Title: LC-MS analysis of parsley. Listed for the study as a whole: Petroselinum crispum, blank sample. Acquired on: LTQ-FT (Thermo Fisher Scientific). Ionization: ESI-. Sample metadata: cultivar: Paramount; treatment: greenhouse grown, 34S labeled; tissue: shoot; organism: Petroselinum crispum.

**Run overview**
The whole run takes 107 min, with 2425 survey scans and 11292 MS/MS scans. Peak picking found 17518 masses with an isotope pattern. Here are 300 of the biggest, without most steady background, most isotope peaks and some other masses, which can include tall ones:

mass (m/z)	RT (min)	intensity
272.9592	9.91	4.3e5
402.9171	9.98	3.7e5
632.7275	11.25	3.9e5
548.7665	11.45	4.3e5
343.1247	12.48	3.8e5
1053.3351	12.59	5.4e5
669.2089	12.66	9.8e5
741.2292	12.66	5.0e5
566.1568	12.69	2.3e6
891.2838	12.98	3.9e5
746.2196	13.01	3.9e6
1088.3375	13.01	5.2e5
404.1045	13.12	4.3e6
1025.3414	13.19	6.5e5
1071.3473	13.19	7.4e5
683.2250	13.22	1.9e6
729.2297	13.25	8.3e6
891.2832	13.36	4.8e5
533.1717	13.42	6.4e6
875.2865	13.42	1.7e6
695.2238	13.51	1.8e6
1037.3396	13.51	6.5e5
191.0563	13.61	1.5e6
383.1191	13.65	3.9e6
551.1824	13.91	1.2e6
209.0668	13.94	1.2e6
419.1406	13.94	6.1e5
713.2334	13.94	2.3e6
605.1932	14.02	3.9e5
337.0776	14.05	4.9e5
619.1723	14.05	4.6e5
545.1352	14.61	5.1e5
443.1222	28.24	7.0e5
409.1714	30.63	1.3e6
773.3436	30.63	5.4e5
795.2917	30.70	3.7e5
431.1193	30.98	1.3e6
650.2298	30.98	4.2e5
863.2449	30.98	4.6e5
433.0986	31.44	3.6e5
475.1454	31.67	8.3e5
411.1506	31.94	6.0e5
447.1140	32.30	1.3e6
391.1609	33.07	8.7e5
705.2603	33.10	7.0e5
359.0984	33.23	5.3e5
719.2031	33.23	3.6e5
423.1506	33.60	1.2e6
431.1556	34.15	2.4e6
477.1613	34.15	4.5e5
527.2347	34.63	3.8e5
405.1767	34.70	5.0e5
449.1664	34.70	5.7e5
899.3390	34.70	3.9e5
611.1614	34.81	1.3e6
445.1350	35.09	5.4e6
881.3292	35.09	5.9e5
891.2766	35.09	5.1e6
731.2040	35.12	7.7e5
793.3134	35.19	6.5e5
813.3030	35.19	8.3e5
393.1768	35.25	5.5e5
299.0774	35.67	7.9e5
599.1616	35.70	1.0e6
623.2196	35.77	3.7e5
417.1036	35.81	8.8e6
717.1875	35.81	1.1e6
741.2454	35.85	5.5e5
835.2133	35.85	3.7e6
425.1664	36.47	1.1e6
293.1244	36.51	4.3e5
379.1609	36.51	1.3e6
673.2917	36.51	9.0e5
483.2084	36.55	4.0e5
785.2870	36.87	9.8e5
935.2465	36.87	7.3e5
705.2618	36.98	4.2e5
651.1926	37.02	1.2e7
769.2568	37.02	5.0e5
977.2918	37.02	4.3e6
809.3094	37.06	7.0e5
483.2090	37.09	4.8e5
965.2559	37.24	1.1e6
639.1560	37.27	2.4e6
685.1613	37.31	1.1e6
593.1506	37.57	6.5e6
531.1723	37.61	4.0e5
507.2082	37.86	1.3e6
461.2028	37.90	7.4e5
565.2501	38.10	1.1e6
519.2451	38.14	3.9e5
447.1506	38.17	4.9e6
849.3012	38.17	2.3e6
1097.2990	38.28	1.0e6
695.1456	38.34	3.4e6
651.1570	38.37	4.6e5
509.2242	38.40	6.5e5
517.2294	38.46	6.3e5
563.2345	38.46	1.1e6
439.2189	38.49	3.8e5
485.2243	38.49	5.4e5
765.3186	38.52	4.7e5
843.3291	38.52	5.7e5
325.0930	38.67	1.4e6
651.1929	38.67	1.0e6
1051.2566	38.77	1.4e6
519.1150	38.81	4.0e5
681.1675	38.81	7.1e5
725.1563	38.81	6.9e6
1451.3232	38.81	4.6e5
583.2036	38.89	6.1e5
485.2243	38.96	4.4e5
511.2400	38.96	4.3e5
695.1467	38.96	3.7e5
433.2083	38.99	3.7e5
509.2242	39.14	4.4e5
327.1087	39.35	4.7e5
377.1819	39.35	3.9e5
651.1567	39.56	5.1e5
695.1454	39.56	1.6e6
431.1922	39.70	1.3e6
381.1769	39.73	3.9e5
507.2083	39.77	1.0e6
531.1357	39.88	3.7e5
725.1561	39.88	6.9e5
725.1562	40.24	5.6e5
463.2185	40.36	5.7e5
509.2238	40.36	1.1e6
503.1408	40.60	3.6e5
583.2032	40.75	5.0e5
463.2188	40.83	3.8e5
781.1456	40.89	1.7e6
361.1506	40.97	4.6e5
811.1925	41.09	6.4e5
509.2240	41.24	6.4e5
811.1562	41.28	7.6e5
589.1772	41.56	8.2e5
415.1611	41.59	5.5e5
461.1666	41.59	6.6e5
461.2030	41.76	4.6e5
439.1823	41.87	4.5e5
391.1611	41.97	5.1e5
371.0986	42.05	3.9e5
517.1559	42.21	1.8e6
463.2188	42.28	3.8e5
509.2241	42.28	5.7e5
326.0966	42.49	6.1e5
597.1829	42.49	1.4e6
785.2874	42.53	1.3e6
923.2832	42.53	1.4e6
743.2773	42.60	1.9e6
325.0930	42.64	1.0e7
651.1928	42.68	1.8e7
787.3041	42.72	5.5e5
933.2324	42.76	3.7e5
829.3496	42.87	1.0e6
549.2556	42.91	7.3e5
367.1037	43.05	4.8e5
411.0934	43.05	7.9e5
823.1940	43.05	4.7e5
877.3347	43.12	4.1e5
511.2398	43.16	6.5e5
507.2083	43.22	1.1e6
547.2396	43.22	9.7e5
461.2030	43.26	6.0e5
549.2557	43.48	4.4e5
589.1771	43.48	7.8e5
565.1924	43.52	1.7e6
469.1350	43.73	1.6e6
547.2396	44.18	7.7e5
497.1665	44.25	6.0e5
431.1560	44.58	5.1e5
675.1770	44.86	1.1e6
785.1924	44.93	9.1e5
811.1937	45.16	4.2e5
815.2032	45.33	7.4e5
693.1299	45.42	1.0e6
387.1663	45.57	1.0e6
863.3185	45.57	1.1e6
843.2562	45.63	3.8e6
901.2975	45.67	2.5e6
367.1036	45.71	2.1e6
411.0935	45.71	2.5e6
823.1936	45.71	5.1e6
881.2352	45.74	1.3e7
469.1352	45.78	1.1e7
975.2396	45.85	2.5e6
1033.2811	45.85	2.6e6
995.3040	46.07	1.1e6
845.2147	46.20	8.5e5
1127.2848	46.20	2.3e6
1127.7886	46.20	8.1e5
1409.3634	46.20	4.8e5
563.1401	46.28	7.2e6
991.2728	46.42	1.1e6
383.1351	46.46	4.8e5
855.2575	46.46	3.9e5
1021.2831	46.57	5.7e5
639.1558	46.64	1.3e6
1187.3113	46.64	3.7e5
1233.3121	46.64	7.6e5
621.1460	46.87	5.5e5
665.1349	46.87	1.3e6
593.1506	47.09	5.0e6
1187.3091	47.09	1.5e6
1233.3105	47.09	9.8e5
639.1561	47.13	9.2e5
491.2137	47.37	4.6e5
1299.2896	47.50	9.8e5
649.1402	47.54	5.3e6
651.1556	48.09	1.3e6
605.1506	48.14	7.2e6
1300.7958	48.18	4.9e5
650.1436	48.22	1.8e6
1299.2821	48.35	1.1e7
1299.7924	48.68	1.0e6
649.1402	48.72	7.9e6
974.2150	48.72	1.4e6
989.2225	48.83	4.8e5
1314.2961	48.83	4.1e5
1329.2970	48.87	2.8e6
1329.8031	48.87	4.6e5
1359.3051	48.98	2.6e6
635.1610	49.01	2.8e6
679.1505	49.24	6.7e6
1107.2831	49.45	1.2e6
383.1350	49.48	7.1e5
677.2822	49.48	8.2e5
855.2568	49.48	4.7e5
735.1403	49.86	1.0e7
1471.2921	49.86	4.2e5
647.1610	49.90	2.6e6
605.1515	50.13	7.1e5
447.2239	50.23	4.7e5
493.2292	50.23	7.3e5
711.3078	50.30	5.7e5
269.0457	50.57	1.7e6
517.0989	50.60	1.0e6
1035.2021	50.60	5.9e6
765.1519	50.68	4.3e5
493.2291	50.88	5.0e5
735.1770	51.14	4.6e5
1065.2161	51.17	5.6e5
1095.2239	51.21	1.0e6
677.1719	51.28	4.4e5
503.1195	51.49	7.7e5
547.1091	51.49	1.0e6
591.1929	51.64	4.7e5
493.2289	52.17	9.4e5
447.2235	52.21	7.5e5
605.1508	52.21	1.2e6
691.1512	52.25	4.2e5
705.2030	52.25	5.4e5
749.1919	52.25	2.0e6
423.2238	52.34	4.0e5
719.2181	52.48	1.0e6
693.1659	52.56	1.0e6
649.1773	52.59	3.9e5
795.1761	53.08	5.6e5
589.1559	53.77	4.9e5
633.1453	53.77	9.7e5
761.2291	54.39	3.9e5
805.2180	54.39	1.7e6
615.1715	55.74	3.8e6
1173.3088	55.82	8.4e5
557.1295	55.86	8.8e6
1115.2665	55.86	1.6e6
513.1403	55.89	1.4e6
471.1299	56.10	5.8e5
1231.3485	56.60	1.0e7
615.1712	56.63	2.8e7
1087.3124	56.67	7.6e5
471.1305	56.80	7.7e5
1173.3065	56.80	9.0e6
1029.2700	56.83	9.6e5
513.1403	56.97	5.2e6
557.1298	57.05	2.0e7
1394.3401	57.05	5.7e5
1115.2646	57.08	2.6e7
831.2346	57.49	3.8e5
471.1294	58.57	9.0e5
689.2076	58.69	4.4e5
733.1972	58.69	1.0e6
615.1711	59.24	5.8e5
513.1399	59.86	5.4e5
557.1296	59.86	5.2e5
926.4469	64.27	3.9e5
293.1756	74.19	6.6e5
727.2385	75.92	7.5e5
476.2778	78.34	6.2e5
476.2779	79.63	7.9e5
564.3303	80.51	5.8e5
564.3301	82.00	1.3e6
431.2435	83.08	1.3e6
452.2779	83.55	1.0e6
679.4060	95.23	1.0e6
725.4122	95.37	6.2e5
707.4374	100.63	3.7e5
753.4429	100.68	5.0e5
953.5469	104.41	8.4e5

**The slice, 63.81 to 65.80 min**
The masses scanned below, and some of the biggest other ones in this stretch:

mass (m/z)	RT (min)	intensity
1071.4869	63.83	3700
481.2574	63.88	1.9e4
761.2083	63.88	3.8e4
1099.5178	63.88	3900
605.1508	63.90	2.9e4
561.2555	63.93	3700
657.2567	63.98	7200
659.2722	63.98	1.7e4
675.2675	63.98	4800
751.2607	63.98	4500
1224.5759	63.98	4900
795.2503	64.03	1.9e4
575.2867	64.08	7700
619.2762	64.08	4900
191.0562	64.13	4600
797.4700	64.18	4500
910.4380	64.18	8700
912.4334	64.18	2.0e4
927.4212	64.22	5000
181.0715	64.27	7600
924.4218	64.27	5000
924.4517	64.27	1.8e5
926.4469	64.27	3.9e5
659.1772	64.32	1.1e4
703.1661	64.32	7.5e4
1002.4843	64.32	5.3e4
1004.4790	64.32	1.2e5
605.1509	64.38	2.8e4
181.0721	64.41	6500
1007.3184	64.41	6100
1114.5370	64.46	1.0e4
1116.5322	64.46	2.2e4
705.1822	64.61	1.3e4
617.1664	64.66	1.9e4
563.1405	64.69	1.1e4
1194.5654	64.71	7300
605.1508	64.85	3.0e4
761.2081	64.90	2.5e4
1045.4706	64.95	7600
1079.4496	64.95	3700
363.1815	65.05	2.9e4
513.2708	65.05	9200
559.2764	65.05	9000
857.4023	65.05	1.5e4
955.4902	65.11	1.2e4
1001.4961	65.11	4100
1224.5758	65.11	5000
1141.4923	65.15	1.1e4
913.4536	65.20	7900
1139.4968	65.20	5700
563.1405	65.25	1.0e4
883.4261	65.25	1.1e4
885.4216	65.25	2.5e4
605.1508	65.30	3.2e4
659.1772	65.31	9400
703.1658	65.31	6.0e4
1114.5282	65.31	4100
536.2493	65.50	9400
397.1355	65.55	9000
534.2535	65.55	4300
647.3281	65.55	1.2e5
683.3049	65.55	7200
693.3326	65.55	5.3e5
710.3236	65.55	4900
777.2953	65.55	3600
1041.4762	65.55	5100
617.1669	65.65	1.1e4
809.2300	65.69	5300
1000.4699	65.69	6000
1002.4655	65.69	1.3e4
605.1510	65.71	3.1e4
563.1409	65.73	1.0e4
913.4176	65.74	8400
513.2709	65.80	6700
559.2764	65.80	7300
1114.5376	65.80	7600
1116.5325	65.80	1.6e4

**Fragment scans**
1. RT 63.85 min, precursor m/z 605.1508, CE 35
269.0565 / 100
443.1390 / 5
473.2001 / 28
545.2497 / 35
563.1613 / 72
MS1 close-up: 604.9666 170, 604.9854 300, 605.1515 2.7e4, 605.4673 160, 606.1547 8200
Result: Ion formula C28H29O15-; adduct and structure open. A better scan would help confirm this. Much of the strong signal is not assigned to this ion.

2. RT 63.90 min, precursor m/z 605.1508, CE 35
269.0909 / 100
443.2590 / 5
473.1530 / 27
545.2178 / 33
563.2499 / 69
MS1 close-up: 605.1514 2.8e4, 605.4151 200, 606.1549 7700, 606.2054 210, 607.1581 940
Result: Ion formula C28H29O15-; adduct and structure open. A better scan would help confirm this. Much of the strong signal is not assigned to this ion.

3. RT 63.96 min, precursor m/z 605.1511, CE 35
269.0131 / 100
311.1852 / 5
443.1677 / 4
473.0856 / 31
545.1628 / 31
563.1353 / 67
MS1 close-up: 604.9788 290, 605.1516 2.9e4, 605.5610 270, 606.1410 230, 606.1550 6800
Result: Ion formula C28H29O15-; adduct and structure open. A better scan would help confirm this.

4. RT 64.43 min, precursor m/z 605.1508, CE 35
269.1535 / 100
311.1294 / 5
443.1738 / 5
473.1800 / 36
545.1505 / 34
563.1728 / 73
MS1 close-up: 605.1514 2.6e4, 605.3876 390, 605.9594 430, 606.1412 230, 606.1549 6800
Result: Ion formula C28H29O15-; adduct and structure open. A better scan would help confirm this.

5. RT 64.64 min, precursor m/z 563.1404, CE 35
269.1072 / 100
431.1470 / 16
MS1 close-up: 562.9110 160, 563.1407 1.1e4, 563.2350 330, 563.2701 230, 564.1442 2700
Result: Ion formula C26H27O14-; adduct and structure open. A better scan would help confirm this. Much of the strong signal is not assigned to this ion.

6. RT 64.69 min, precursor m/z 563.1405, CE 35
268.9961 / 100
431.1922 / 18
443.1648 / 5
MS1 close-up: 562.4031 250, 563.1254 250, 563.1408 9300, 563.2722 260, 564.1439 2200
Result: Ion formula C26H27O14-; adduct and structure open. A better scan would help confirm this.

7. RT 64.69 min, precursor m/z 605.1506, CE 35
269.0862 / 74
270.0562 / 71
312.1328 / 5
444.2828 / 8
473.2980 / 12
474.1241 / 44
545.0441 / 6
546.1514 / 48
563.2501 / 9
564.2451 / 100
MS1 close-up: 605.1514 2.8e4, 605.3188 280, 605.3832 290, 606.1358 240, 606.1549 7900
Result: Ion formula C28H29O15-; adduct and structure open. A better scan would help confirm this. Much of the strong signal is not assigned to this ion.

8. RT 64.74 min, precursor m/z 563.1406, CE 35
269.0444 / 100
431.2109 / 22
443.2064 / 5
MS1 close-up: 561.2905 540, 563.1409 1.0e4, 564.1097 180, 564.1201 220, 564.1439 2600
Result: C26H27O14-; most likely C26H28O14 as [M-H]-. No structure assigned. Confidence 0.88.
Fragment ions:
269.0444 C15H9O5-

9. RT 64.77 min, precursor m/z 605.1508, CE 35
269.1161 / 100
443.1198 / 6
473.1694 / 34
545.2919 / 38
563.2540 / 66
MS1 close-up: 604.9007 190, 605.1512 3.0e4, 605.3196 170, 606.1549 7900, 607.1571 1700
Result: Ion formula C28H29O15-; adduct and structure open. A better scan would help confirm this. Much of the strong signal is not assigned to this ion.

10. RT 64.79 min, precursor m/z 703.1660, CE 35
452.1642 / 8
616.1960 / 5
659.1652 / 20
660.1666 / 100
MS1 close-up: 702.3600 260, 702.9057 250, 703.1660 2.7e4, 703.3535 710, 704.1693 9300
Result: Candidate ion formulas, none certain: C44H26F3N2O2S- 0.11.

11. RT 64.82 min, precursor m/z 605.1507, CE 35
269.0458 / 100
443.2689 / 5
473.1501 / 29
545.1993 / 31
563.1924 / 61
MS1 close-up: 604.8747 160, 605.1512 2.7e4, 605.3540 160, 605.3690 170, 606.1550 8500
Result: Ion formula probably C28H29O15-. Much of the strong signal is not assigned to this ion.

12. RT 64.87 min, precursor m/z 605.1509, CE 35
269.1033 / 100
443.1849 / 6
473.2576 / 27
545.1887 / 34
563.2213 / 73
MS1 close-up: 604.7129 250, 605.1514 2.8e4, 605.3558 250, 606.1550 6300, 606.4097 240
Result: Ion formula C28H29O15-; adduct and structure open. A better scan would help confirm this. Much of the strong signal is not assigned to this ion.

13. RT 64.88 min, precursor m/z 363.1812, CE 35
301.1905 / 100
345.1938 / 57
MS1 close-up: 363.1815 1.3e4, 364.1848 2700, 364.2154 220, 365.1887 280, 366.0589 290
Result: Ion formula C20H27O6-; adduct and structure open. A better scan would help confirm this. Much of the strong signal is not assigned to this ion.

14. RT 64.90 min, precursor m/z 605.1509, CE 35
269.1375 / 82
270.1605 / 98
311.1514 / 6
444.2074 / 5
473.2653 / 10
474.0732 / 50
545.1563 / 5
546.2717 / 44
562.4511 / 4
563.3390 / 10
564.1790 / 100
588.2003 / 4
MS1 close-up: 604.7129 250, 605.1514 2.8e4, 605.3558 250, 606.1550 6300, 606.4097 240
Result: Ion formula C28H29O15-; adduct and structure open. A better scan would help confirm this. Much of the strong signal is not assigned to this ion.

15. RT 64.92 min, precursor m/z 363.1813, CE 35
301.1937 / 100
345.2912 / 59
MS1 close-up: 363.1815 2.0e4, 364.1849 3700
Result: Ion formula C20H27O6-; adduct and structure open. A better scan would help confirm this. Much of the strong signal is not assigned to this ion.

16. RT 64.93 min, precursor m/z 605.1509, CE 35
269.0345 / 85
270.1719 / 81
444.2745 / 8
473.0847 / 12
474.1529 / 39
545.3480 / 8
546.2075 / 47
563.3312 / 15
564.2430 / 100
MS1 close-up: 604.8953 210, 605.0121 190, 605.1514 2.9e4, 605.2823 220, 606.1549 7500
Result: Ion formula C28H29O15-; adduct and structure open. A better scan would help confirm this. Much of the strong signal is not assigned to this ion.

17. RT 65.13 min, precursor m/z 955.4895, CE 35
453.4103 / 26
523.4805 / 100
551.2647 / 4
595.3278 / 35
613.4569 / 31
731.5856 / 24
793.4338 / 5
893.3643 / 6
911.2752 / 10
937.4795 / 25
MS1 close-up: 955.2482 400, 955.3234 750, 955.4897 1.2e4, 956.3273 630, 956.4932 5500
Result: Ion formula probably C48H75O19-. Much of the strong signal is not assigned to this ion.

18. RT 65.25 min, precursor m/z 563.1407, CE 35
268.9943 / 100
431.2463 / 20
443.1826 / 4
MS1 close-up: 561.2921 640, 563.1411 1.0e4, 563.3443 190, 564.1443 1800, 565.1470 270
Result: Ion formula probably C26H27O14-. Confidence 0.58.
Possible structures for C26H28O14 [M-H]- (probability):
Schaftoside, O=c1cc(-c2ccc(O)cc2)oc2c(C3OCC(O)C(O)C3O)c(O)c(C3OC(CO)C(O)C(O)C3O)c(O)c12 26%
none of these 74%

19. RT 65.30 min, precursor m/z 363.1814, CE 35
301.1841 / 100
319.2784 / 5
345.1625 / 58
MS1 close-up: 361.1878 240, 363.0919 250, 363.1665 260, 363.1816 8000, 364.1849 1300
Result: Ion formula C20H27O6-; adduct and structure open. Much of the strong signal is not assigned to this ion.

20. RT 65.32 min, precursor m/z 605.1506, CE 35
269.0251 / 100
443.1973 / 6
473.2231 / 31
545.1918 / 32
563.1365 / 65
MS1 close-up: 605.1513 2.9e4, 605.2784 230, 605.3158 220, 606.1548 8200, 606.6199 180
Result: Ion formula C28H29O15-; adduct and structure open. A better scan would help confirm this.

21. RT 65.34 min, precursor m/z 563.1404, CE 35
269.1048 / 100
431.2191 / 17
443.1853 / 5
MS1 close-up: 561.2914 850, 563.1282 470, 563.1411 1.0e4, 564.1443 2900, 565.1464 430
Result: Ion formula C26H27O14-; adduct and structure open. A better scan would help confirm this.

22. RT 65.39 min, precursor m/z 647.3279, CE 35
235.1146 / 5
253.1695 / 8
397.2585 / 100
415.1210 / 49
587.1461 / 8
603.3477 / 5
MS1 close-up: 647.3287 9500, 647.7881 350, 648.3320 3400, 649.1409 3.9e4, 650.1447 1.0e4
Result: Ion formula probably C31H51O14-. Another ion of the same compound would help confirm this. Confidence 0.79.
Fragment ions:
397.2585 C22H37O6-

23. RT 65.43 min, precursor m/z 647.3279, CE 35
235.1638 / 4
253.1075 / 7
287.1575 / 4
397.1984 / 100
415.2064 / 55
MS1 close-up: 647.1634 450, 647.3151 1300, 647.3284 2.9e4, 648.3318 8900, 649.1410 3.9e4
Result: Ion formula probably C31H51O14-. Another ion of the same compound would help confirm this. Much of the strong signal is not assigned to this ion.

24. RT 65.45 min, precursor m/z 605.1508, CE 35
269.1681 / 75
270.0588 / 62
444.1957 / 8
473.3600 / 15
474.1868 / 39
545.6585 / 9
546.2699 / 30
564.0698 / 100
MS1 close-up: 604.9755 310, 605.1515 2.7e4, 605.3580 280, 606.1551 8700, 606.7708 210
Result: Ion formula C28H29O15-; adduct and structure open. A better scan would help confirm this. Much of the strong signal is not assigned to this ion.

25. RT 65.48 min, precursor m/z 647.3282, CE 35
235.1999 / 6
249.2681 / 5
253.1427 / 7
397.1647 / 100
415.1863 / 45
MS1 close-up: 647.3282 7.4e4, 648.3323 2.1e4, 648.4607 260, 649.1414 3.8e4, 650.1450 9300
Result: Ion formula probably C31H51O14-. Another ion of the same compound would help confirm this. Much of the strong signal is not assigned to this ion.

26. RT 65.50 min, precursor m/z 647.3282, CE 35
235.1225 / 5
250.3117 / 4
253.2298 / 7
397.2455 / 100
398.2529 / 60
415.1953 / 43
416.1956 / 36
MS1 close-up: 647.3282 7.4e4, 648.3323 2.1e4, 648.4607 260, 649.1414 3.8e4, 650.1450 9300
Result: Ion formula probably C31H51O14-. Another ion of the same compound would help confirm this. Confidence 0.79.
Fragment ions:
397.2455 C18H37O9-

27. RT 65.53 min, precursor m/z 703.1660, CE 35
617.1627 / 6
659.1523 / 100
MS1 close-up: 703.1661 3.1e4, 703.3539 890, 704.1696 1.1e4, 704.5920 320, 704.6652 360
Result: Candidate ion formulas, none certain: C28H35N2O17S- 0.75. Top candidate: [M-H]- of C28H36N2O17S.

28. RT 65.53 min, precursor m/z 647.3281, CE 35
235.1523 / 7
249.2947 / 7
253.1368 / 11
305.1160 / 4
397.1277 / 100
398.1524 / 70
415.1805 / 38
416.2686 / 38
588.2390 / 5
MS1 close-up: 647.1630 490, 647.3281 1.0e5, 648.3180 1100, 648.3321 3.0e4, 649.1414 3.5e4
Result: Ion formula probably C31H51O14-. Another ion of the same compound would help confirm this. Much of the strong signal is not assigned to this ion.

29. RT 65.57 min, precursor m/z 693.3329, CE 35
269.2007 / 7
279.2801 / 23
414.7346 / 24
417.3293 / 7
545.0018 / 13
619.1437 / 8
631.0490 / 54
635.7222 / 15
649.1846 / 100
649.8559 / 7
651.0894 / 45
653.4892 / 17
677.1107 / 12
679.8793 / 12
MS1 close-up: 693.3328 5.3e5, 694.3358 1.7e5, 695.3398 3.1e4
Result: Comes out with scan 22, and the two masses fit one molecule, C31H52O14, as [M-H]- there and [M+HCOO]- here. That would make the ion C32H53O16-.

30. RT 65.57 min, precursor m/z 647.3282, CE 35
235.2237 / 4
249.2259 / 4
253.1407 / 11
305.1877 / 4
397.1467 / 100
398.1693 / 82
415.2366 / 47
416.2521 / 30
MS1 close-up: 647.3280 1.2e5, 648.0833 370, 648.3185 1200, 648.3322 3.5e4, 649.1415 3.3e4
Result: Ion formula probably C31H51O14-. Another ion of the same compound would help confirm this.

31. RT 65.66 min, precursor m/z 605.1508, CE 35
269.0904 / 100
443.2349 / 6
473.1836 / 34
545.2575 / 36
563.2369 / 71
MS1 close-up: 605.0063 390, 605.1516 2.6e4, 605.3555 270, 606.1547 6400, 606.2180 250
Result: Ion formula C28H29O15-; adduct and structure open. A better scan would help confirm this.

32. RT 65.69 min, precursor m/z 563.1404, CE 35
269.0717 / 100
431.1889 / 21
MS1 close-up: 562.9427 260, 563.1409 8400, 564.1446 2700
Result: Ion formula probably C26H27O14-. A better scan would help confirm this. Much of the strong signal is not assigned to this ion.

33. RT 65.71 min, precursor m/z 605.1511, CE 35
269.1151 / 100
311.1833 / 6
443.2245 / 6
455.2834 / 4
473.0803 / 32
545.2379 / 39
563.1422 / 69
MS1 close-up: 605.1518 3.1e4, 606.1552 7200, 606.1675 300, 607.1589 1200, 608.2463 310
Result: Ion formula C28H29O15-; adduct and structure open. A better scan would help confirm this. Much of the strong signal is not assigned to this ion.

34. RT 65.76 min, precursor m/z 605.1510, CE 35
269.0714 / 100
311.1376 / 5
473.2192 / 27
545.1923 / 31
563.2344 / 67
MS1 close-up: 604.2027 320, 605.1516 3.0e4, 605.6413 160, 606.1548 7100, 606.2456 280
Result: Ion formula C28H29O15-; adduct and structure open. A better scan would help confirm this. Much of the strong signal is not assigned to this ion.

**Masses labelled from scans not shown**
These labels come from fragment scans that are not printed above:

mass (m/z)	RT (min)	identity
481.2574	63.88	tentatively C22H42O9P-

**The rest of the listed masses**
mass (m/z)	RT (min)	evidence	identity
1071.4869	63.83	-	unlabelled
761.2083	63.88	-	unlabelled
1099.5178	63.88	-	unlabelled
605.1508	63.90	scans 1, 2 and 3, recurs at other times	probably C28H29O15- (the spectrum may be mixed) (perhaps background, or a peak's tail)
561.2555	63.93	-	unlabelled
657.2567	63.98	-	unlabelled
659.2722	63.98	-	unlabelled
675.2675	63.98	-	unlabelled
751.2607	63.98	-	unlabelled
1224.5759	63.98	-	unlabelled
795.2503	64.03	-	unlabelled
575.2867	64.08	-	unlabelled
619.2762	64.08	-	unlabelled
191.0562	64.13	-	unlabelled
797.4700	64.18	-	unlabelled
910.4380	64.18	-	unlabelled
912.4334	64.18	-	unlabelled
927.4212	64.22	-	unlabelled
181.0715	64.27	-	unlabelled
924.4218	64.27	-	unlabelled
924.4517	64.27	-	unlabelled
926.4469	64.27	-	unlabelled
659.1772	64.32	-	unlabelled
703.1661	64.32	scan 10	unlabelled
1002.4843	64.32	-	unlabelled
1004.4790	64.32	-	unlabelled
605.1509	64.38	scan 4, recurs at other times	probably C28H29O15- (perhaps background, or a peak's tail)
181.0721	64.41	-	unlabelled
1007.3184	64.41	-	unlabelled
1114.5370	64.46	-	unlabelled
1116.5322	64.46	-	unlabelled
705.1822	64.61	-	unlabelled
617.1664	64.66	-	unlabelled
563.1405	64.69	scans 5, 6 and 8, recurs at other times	probably C26H28O14 [M-H]- (perhaps background, or a peak's tail)
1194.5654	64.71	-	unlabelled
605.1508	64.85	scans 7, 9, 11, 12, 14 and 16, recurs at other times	probably C28H29O15- (the spectrum may be mixed) (perhaps background, or a peak's tail)
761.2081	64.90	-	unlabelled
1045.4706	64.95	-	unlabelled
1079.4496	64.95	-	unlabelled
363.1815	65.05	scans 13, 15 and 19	probably C20H27O6- (the spectrum may be mixed)
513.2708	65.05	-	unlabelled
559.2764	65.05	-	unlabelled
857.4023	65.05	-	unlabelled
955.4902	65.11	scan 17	tentatively C48H75O19- (the spectrum may be mixed)
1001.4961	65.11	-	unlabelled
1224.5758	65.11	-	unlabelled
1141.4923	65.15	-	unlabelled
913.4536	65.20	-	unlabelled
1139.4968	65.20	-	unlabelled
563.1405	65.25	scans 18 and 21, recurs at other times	tentatively C26H27O14- (perhaps background, or a peak's tail)
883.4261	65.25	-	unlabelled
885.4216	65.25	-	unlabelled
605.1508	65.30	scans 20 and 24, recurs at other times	probably C28H29O15- (perhaps background, or a peak's tail)
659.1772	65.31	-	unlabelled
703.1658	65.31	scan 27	unlabelled
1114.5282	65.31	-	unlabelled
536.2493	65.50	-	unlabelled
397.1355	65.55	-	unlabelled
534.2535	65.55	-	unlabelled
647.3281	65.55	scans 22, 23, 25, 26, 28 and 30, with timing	probably [M-H]- of the molecule that gives 693.3326 (tentatively C31H52O14)
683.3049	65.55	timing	probably [M+Cl]- of the molecule that gives 693.3326 (tentatively C31H52O14)
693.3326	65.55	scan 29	tentatively C32H53O16- (the spectrum may be mixed), which with 647.3281, 683.3049 and 710.3236 fits [M+HCOO]- of C31H52O14
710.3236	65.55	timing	probably [M+NO3]- of the molecule that gives 693.3326 (tentatively C31H52O14)
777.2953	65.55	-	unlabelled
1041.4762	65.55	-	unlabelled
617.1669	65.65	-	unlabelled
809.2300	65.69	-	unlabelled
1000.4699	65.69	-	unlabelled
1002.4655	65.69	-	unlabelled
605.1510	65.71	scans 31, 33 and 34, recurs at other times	probably C28H29O15- (perhaps background, or a peak's tail)
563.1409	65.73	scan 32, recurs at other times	tentatively C26H27O14- (the spectrum may be mixed) (perhaps background, or a peak's tail)
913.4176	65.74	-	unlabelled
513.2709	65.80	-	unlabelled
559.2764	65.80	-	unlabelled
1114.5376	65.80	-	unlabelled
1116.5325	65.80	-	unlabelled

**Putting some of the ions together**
- At 65.55 min, 4 masses probably come from one molecule, C31H52O14: 693.3326 [M+HCOO]-, 647.3281 [M-H]-, 683.3049 [M+Cl]- and 710.3236 [M+NO3]-.